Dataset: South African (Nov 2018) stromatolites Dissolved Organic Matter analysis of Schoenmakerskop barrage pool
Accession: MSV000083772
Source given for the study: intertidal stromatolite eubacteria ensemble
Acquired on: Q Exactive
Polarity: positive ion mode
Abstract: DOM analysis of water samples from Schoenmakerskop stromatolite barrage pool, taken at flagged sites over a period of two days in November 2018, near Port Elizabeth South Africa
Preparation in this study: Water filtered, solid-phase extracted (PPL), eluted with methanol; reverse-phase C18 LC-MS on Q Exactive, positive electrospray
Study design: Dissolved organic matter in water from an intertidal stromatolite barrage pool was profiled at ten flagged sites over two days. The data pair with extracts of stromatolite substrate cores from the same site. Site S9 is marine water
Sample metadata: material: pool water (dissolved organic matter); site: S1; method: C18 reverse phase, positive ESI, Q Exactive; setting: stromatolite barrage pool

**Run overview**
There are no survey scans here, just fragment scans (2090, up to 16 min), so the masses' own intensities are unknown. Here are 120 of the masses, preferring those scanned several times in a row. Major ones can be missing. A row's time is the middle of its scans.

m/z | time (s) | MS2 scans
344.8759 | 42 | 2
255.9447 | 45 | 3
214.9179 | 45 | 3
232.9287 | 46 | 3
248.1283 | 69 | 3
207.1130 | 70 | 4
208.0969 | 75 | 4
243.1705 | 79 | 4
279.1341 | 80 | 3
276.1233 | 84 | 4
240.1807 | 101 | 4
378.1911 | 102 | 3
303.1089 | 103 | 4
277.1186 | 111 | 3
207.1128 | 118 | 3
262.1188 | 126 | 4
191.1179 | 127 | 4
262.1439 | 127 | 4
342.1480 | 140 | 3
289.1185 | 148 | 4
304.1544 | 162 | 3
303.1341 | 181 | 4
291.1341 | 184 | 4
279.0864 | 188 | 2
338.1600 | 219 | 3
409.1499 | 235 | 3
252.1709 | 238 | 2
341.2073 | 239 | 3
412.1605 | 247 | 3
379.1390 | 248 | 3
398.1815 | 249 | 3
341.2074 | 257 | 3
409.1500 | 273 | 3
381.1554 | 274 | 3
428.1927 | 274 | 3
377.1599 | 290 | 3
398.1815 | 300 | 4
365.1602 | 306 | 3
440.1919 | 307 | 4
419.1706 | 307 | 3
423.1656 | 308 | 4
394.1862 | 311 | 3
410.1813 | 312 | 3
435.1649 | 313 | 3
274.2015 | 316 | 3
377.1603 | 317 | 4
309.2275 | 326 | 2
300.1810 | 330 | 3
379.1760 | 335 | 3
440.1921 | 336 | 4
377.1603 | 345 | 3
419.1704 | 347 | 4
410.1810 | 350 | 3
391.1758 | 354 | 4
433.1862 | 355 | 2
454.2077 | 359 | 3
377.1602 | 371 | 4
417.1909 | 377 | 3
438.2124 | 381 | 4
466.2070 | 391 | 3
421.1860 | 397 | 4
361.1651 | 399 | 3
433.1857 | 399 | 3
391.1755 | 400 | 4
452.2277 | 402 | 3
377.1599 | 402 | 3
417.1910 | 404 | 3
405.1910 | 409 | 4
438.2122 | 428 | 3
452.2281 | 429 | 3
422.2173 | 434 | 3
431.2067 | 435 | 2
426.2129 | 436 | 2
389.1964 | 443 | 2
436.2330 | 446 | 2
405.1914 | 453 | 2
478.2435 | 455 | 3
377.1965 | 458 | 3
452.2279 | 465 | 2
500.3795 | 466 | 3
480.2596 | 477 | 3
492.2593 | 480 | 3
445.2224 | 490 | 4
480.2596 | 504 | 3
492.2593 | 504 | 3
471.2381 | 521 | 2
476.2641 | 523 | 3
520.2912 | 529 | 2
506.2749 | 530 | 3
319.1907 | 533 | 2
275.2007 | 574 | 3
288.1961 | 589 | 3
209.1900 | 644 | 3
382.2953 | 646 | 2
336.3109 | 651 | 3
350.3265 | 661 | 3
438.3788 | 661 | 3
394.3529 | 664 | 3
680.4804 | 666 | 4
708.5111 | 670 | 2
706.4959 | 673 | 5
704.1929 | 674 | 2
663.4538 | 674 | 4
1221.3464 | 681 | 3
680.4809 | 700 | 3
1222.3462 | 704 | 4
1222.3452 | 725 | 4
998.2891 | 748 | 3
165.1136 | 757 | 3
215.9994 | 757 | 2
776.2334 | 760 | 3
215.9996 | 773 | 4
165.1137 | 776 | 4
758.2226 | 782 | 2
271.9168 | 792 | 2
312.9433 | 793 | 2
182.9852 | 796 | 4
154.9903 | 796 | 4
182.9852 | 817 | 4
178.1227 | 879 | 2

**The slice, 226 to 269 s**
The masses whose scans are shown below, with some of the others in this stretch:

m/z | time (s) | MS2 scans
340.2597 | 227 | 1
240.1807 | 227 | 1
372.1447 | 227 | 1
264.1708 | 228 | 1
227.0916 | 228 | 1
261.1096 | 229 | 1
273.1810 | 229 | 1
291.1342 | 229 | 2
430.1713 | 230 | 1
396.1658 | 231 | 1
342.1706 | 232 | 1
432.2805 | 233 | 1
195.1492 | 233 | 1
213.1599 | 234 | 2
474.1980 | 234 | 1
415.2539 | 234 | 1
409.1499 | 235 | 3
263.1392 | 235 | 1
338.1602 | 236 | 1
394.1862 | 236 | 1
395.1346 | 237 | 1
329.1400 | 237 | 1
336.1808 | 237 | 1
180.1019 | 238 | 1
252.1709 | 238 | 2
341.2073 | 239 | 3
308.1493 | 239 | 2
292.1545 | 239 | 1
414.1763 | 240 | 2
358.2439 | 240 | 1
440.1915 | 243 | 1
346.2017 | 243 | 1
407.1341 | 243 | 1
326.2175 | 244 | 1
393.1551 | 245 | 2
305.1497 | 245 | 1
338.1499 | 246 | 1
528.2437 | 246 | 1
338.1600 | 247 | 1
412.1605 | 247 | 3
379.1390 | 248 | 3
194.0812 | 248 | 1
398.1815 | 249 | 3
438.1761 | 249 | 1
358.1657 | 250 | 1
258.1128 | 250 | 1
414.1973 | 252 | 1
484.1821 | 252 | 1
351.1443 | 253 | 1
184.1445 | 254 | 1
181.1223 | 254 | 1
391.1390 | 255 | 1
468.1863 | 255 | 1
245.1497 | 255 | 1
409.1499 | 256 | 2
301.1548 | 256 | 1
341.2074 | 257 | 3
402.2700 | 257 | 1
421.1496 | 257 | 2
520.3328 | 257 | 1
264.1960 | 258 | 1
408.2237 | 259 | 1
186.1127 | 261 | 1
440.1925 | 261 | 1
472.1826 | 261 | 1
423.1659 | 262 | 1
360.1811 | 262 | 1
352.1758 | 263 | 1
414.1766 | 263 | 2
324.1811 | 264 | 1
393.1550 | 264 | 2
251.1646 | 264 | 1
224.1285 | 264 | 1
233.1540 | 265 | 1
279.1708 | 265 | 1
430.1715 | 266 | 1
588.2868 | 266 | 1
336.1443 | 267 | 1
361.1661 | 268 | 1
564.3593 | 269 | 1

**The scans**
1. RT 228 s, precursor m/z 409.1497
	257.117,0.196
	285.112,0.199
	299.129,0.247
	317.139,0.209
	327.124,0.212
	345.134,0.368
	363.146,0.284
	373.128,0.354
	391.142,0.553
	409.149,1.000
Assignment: The ion is C20H25O9+.
Annotated peaks: 257.117 C16H17O3+ | 285.112 C17H17O4+ | 299.129 C18H19O4+ | 317.139 C18H21O5+ (loss of C2H4O4) | 327.124 C19H19O5+ | 345.134 C19H21O6+ (loss of CH2O2 + H2O) | 373.128 C20H21O7+ (loss of 2 H2O) | 409.149 C20H25O9+ precursor

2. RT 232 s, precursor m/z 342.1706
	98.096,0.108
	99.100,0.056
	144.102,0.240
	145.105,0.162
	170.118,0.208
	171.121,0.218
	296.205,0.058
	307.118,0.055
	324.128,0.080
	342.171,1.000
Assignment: Fragments with one fitting formula: 170.118 C9H16NO2+, 144.102 C7H14NO2+, 98.096 C6H12N+.

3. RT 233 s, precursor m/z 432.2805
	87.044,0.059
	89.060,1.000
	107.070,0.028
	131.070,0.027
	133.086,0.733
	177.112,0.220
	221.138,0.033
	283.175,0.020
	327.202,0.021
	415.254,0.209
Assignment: Likely Nonaethylene glycol, OCCOCCOCCOCCOCCOCCOCCOCCOCCO (C18H38O10, [M+NH4]+).
Possible structures for C18H38O10 [M+NH4]+ (probability): Nonaethylene glycol, OCCOCCOCCOCCOCCOCCOCCOCCOCCO, p=0.88 | not listed, p=0.12
Annotated peaks: 87.044 C4H7O2+ | 89.060 C4H9O2+ (piece *CCOCCO) | 133.086 C6H13O3+ (piece *CCOCCOCCO) | 177.112 C8H17O4+ (piece *CCOCCOCCOCCO) | 415.254 C18H39O10+ (loss of NH3)

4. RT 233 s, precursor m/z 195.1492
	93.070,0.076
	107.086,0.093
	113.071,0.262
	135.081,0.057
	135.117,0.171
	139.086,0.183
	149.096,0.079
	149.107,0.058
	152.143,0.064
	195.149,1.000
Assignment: Tentative composition C11H19N2O+.
Annotated peaks: 93.070 C7H9+ | 107.086 C8H11+ (loss of C3H8N2O) | 113.071 C5H9N2O+ (loss of C6H10) | 135.081 C9H11O+ (loss of C2H8N2) | 135.117 C10H15+ (loss of CH4N2O) | 139.086 C7H11N2O+ (loss of C4H8) | 149.096 C10H13O+ (loss of CH6N2) | 149.107 C9H13N2+ (loss of C2H6O) | 152.143 C10H18N+ (loss of HNCO) | 195.149 C11H19N2O+ precursor

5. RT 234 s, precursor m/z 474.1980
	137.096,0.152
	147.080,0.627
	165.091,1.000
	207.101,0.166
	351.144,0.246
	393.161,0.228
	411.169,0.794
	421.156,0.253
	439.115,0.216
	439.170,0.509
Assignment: Tentative composition C21H32NO11+.
Annotated peaks: 137.096 C9H13O+ | 147.080 C10H11O+ | 165.091 C10H13O2+ | 207.101 C12H15O3+ | 351.144 C18H23O7+

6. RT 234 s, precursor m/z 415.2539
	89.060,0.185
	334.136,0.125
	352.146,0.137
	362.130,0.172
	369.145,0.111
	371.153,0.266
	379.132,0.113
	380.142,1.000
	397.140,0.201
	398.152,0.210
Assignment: Appears at about the same time as scan 3, and the two masses fit one molecule, C18H38O10, as [M+NH4]+ there and [M+H]+ here. That would make the ion C18H39O10+.

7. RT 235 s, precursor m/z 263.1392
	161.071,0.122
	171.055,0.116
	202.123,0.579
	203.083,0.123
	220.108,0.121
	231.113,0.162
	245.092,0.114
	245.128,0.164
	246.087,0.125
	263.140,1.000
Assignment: C14H19N2O3+; most likely C14H18N2O3 as [M+H]+. No structure assigned.
Annotated peaks: 161.071 C9H9N2O+ | 202.123 C13H16NO+ (loss of CH3NO2) | 231.113 C13H15N2O2+ (loss of CH4O) | 245.128 C14H17N2O2+ (loss of H2O) | 263.140 C14H19N2O3+ precursor

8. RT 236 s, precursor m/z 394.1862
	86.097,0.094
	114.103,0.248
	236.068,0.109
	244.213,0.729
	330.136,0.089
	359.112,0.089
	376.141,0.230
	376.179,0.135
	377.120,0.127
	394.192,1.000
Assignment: Fragments with one fitting formula: 114.103 C5H12N3+, 86.097 C5H12N+.

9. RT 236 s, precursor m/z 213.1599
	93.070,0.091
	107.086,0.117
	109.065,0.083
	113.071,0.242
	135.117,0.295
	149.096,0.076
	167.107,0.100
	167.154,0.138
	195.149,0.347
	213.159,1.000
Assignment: C11H21N2O2+; most likely C11H20N2O2 as [M+H]+. No structure assigned.
Possible structures for C11H20N2O2 [M+H]+ (probability): 4-methyl-5-(6-oxoheptyl)imidazolidin-2-one, CC(=O)CCCCCC1NC(=O)NC1C, p=0.12 | not listed, p=0.88
Annotated peaks: 93.070 C7H9+ | 107.086 C8H11+ | 109.065 C7H9O+ | 113.071 C5H9N2O+ | 135.117 C10H15+ (loss of CH6N2O2) | 149.096 C10H13O+ | 167.107 C10H15O2+ (loss of CH6N2) | 167.154 C10H19N2+ (loss of CH2O2) | 195.149 C11H19N2O+ (loss of H2O) | 213.159 C11H21N2O2+ precursor

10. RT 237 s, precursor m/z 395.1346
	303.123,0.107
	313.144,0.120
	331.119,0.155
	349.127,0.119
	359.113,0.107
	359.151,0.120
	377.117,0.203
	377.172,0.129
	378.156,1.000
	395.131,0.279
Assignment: Tentative composition C19H23O9+. This scan alone may not settle the call.

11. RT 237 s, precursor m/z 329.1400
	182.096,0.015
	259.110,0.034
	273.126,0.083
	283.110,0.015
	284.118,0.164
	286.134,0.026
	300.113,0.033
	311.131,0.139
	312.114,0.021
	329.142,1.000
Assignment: Losses from the precursor: NH3 to 312.114, HNCO to 286.134, CH3NO to 284.118.

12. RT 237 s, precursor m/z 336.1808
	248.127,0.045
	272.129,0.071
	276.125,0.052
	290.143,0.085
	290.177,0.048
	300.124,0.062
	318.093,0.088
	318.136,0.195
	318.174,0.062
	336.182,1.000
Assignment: C18H26NO5+; most likely C18H25NO5 as [M+H]+. No structure assigned.

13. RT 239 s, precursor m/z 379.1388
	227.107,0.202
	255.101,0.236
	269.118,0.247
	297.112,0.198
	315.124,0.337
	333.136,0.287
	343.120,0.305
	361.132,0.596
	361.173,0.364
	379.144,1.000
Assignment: The ion is C19H23O8+.
Annotated peaks: 227.107 C15H15O2+ | 255.101 C16H15O3+ | 269.118 C17H17O3+ | 297.112 C18H17O4+

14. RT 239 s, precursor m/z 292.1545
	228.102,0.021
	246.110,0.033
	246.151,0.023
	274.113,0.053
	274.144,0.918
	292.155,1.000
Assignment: C16H22NO4+; most likely C16H21NO4 as [M+H]+. No structure assigned. This scan alone may not settle the call.
Annotated peaks: 274.144 C16H20NO3+ (loss of H2O) | 292.155 C16H22NO4+ precursor

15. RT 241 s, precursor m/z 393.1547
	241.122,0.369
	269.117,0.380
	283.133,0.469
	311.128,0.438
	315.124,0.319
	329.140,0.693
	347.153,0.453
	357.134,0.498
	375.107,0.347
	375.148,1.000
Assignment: Losses from the precursor: 2 H2O to 357.134, CH2O2 + H2O to 329.140.

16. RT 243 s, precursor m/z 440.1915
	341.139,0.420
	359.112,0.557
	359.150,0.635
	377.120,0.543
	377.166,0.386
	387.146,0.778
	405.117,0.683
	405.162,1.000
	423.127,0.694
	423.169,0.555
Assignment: Tentative composition C21H30NO9+. This scan alone may not settle the call.

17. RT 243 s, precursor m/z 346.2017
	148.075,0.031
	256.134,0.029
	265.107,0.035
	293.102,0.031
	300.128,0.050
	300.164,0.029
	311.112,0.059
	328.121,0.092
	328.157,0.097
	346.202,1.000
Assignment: Unassigned.

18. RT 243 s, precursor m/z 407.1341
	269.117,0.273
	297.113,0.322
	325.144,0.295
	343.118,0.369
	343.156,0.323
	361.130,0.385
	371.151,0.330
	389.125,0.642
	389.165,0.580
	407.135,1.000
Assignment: Likely calcium adduct ion: CaC18H27N2O4S+.

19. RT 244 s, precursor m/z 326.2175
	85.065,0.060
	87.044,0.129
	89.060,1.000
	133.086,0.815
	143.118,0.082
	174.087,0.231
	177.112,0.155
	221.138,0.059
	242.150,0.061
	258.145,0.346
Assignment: Fragments with one fitting formula: 174.087 C6H12N3O3+, 143.118 C7H15N2O+, 133.086 C6H13O3+, 89.060 C4H9O2+, 87.044 C4H7O2+, 85.065 C5H9O+.

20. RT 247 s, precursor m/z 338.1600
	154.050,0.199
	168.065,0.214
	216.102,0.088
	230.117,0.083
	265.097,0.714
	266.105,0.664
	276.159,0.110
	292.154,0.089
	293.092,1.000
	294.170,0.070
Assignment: Fragments with one fitting formula: 168.065 C8H10NO3+, 154.050 C7H8NO3+.

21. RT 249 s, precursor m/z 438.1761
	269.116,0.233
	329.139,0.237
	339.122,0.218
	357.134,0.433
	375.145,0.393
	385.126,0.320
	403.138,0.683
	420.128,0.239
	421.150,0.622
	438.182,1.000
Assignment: Losses from the precursor: NH3 to 421.150, H2O + NH3 to 403.138. Candidate ion formulas, none certain: C21H28NO9+, score 0.85. Top candidate: [M+NH4]+ of C21H24O9. Assuming C21H28NO9+: fragments: 421.150 C21H25O9+, 403.138 C21H23O8+, 375.145 C20H23O7+, 357.134 C20H21O6+, 339.122 C20H19O5+, 329.139 C19H21O5+, 269.116 C17H17O3+.

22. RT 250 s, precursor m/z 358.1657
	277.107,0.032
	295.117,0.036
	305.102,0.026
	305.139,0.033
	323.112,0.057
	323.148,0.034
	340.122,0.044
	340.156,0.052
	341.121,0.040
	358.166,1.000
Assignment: Likely metal adduct ion.

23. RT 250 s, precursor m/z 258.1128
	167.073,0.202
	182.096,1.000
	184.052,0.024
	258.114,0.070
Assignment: C15H16NO3+; most likely C15H15NO3 as [M+H]+. No structure assigned.
Possible structures for C15H15NO3 [M+H]+ (probability): 2-(1-phenyl-1-pyridin-2-ylethoxy)acetic acid, CC(OCC(=O)O)(c1ccccc1)c1ccccn1, p=0.13 | not listed, p=0.87
Annotated peaks: 167.073 C12H9N+• | 182.096 C13H12N+ (loss of C2H4O3) | 258.114 C15H16NO3+ precursor

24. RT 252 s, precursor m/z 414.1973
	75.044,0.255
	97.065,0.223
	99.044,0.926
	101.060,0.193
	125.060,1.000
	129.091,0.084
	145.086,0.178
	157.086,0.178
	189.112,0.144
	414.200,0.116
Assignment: C16H32NO11+; most likely C16H28O11 as [M+NH4]+. No structure assigned.
Annotated peaks: 75.044 C3H7O2+ | 97.065 C6H9O+ | 99.044 C5H7O2+ | 101.060 C5H9O2+ | 125.060 C7H9O2+ | 129.091 C7H13O2+ | 145.086 C7H13O3+ | 157.086 C8H13O3+ | 189.112 C9H17O4+ | 414.200 C16H32NO11+ precursor

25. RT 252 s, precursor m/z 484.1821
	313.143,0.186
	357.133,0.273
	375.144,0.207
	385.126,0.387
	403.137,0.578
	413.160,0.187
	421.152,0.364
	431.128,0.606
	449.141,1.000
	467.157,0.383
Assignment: C22H30NO11+; most likely C22H26O11 as [M+NH4]+. No structure assigned. This scan alone may not settle the call.
Annotated peaks: 313.143 C19H21O4+ | 357.133 C20H21O6+ | 375.144 C20H23O7+ | 467.157 C22H27O11+ (loss of NH3)

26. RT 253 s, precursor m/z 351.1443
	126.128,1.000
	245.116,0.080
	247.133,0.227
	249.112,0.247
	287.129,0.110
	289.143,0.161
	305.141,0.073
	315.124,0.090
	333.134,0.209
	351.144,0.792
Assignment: C18H23O7+; most likely C18H22O7 as [M+H]+. No structure assigned.

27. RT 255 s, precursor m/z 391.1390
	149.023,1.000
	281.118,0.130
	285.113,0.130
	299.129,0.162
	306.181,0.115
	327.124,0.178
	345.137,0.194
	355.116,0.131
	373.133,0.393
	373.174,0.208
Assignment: Losses from the precursor: CH2O2 + H2O to 327.124.

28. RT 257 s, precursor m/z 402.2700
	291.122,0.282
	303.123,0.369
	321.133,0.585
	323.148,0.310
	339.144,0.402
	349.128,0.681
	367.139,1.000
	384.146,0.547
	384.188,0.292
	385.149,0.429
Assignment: C17H40NO9+; most likely C17H36O9 as [M+NH4]+. No structure assigned. Some main peaks are unassigned, so the spectrum may be mixed.

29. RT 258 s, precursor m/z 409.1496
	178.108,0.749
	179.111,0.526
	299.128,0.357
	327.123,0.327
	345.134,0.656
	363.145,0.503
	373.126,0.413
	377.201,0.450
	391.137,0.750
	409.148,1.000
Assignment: The ion is C20H25O9+.
Annotated peaks: 299.128 C18H19O4+ | 327.123 C19H19O5+ | 345.134 C19H21O6+ (loss of CH2O2 + H2O) | 409.148 C20H25O9+ precursor

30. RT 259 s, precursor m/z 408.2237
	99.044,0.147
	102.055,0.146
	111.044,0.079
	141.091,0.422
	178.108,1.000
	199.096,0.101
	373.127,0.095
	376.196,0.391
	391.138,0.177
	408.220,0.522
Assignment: Tentative composition C18H34NO9+.
Annotated peaks: 99.044 C5H7O2+ | 102.055 C4H8NO2+ | 111.044 C6H7O2+ | 141.091 C8H13O2+ | 178.108 C7H16NO4+ | 199.096 C10H15O4+ | 376.196 C17H30NO8+ (loss of CH4O) | 408.220 C18H34NO9+ precursor

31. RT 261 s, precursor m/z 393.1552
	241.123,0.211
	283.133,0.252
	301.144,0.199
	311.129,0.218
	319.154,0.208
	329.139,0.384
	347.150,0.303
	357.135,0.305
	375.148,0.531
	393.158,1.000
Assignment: Losses from the precursor: CH2O2 to 347.150, CH2O2 + H2O to 329.139, C2H2O3 to 319.154.

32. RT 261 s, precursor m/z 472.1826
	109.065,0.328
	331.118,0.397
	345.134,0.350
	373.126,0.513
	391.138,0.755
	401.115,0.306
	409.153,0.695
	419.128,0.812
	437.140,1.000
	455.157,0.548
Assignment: Tentative composition C21H30NO11+. This scan alone may not settle the call.
Annotated peaks: 109.065 C7H9O+ | 331.118 C18H19O6+ | 345.134 C19H21O6+ | 391.138 C20H23O8+

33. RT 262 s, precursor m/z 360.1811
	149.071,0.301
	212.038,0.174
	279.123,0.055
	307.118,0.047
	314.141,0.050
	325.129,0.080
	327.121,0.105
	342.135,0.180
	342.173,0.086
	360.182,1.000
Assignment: Unassigned.

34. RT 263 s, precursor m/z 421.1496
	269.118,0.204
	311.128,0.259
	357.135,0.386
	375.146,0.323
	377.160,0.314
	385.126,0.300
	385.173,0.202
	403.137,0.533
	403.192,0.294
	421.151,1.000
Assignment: The ion is C21H25O9+.
Annotated peaks: 269.118 C17H17O3+ | 311.128 C19H19O4+ | 377.160 C20H25O7+ (loss of CO2) | 421.151 C21H25O9+ precursor

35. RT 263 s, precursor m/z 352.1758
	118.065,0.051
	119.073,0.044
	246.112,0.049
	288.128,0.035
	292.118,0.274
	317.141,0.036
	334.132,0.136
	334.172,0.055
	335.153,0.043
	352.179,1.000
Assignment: Fragments with one fitting formula: 118.065 C8H8N+.

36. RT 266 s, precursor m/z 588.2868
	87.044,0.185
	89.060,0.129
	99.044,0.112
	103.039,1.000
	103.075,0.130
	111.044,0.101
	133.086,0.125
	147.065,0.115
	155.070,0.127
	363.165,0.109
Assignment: Candidate ion formulas, none certain: C24H46NO15+, score 0.74. Top candidate: [M+NH4]+ of C24H42O15. Assuming C24H46NO15+: assigned product ions: 363.165 C16H27O9+, 155.070 C8H11O3+, 147.065 C6H11O4+, 133.086 C6H13O3+, 111.044 C6H7O2+, 103.075 C5H11O2+, 103.039 C4H7O3+, 99.044 C5H7O2+, 89.060 C4H9O2+, 87.044 C4H7O2+.

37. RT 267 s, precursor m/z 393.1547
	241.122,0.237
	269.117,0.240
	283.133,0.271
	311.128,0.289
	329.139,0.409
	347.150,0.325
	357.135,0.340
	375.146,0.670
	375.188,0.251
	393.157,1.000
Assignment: Losses from the precursor: CH2O2 to 347.150, CH2O2 + H2O to 329.139.

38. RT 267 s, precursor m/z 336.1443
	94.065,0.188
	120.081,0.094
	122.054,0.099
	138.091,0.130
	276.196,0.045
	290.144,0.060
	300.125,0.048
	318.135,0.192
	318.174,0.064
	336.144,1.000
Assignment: The ion is C17H22NO6+.

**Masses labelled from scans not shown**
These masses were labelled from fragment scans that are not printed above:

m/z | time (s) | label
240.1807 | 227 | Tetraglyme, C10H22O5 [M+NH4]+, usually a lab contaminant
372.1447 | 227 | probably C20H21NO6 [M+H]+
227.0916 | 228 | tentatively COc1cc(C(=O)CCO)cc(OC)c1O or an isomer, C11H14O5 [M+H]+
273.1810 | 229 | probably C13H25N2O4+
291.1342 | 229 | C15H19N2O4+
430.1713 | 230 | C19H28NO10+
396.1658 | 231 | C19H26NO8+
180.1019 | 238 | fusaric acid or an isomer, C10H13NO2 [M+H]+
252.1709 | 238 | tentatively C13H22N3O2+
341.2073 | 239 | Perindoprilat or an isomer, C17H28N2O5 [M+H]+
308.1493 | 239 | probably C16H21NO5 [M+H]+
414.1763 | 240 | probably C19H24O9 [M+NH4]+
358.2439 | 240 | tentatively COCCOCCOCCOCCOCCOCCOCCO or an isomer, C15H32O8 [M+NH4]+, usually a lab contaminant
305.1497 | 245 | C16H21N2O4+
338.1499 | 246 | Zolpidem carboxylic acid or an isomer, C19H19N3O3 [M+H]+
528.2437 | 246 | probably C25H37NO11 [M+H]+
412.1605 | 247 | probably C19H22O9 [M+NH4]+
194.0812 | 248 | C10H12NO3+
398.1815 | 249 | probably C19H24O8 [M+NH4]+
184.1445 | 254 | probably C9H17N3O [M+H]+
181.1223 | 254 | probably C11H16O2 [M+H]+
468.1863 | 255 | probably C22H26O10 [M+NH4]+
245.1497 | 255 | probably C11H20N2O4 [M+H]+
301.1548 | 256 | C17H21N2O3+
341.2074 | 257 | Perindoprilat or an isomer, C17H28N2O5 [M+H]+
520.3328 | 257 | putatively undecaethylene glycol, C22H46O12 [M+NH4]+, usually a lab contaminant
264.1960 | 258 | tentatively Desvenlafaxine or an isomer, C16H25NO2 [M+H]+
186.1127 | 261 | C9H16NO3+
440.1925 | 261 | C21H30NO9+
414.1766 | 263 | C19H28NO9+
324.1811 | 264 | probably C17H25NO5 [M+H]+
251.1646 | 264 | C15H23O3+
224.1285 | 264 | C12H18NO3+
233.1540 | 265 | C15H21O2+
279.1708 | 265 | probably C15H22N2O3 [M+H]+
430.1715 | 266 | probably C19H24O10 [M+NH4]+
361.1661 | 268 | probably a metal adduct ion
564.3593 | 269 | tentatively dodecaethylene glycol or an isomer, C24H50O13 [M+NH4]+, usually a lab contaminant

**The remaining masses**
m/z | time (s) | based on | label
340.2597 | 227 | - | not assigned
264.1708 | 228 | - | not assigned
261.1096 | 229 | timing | probably [M+K]+ of the molecule that gives 240.1807 (Tetraglyme), usually a lab contaminant
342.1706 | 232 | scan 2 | not assigned
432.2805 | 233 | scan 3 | likely Nonaethylene glycol, C18H38O10 [M+NH4]+, usually a lab contaminant
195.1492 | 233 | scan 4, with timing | probably [M+H-H2O]+ of the molecule that gives 213.1599 (C11H20N2O2)
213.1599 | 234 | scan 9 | probably C11H20N2O2 [M+H]+
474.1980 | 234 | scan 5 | tentatively C21H32NO11+
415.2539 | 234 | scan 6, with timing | probably [M+H]+ of the molecule that gives 432.2805 (likely Nonaethylene glycol), usually a lab contaminant
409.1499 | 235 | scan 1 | C20H25O9+
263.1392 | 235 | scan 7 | probably C14H18N2O3 [M+H]+
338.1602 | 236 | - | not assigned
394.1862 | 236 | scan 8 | not assigned
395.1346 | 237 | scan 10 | tentatively C19H23O9+
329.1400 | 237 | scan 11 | not assigned
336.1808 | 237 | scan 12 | probably C18H25NO5 [M+H]+
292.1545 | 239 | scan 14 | probably C16H21NO4 [M+H]+
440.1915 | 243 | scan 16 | tentatively C21H30NO9+
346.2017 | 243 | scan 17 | not assigned
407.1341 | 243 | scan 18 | probably a calcium adduct ion
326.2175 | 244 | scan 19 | not assigned
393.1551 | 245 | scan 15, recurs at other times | not assigned (perhaps background, or a peak's tail)
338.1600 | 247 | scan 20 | not assigned
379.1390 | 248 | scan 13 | C19H23O8+
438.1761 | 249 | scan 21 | not assigned
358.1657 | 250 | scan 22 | probably a metal adduct ion
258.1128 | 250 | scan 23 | probably C15H15NO3 [M+H]+
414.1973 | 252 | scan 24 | probably C16H28O11 [M+NH4]+
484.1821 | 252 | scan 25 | probably C22H26O11 [M+NH4]+
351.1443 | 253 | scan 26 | probably C18H22O7 [M+H]+
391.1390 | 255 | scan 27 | not assigned
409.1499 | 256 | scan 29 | C20H25O9+
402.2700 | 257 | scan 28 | probably C17H36O9 [M+NH4]+ (the spectrum may be mixed)
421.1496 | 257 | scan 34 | C21H25O9+
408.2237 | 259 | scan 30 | tentatively C18H34NO9+
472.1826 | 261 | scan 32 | tentatively C21H30NO11+
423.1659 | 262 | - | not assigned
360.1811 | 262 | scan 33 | not assigned
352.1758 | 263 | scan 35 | not assigned
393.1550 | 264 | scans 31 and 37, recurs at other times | not assigned (perhaps background, or a peak's tail)
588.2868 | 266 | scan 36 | not assigned
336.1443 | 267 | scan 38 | probably C17H22NO6+

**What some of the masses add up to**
- At 227 s, 2 masses probably come from one molecule, Tetraglyme (C10H22O5), usually a lab contaminant: 240.1807 [M+NH4]+ and 261.1096 [M+K]+.
- At 233 s, 2 masses probably come from one molecule, likely Nonaethylene glycol (C18H38O10), usually a lab contaminant: 432.2805 [M+NH4]+ and 415.2539 [M+H]+.
- At 234 s, 2 masses probably come from one molecule, C11H20N2O2: 213.1599 [M+H]+ and 195.1492 [M+H-H2O]+.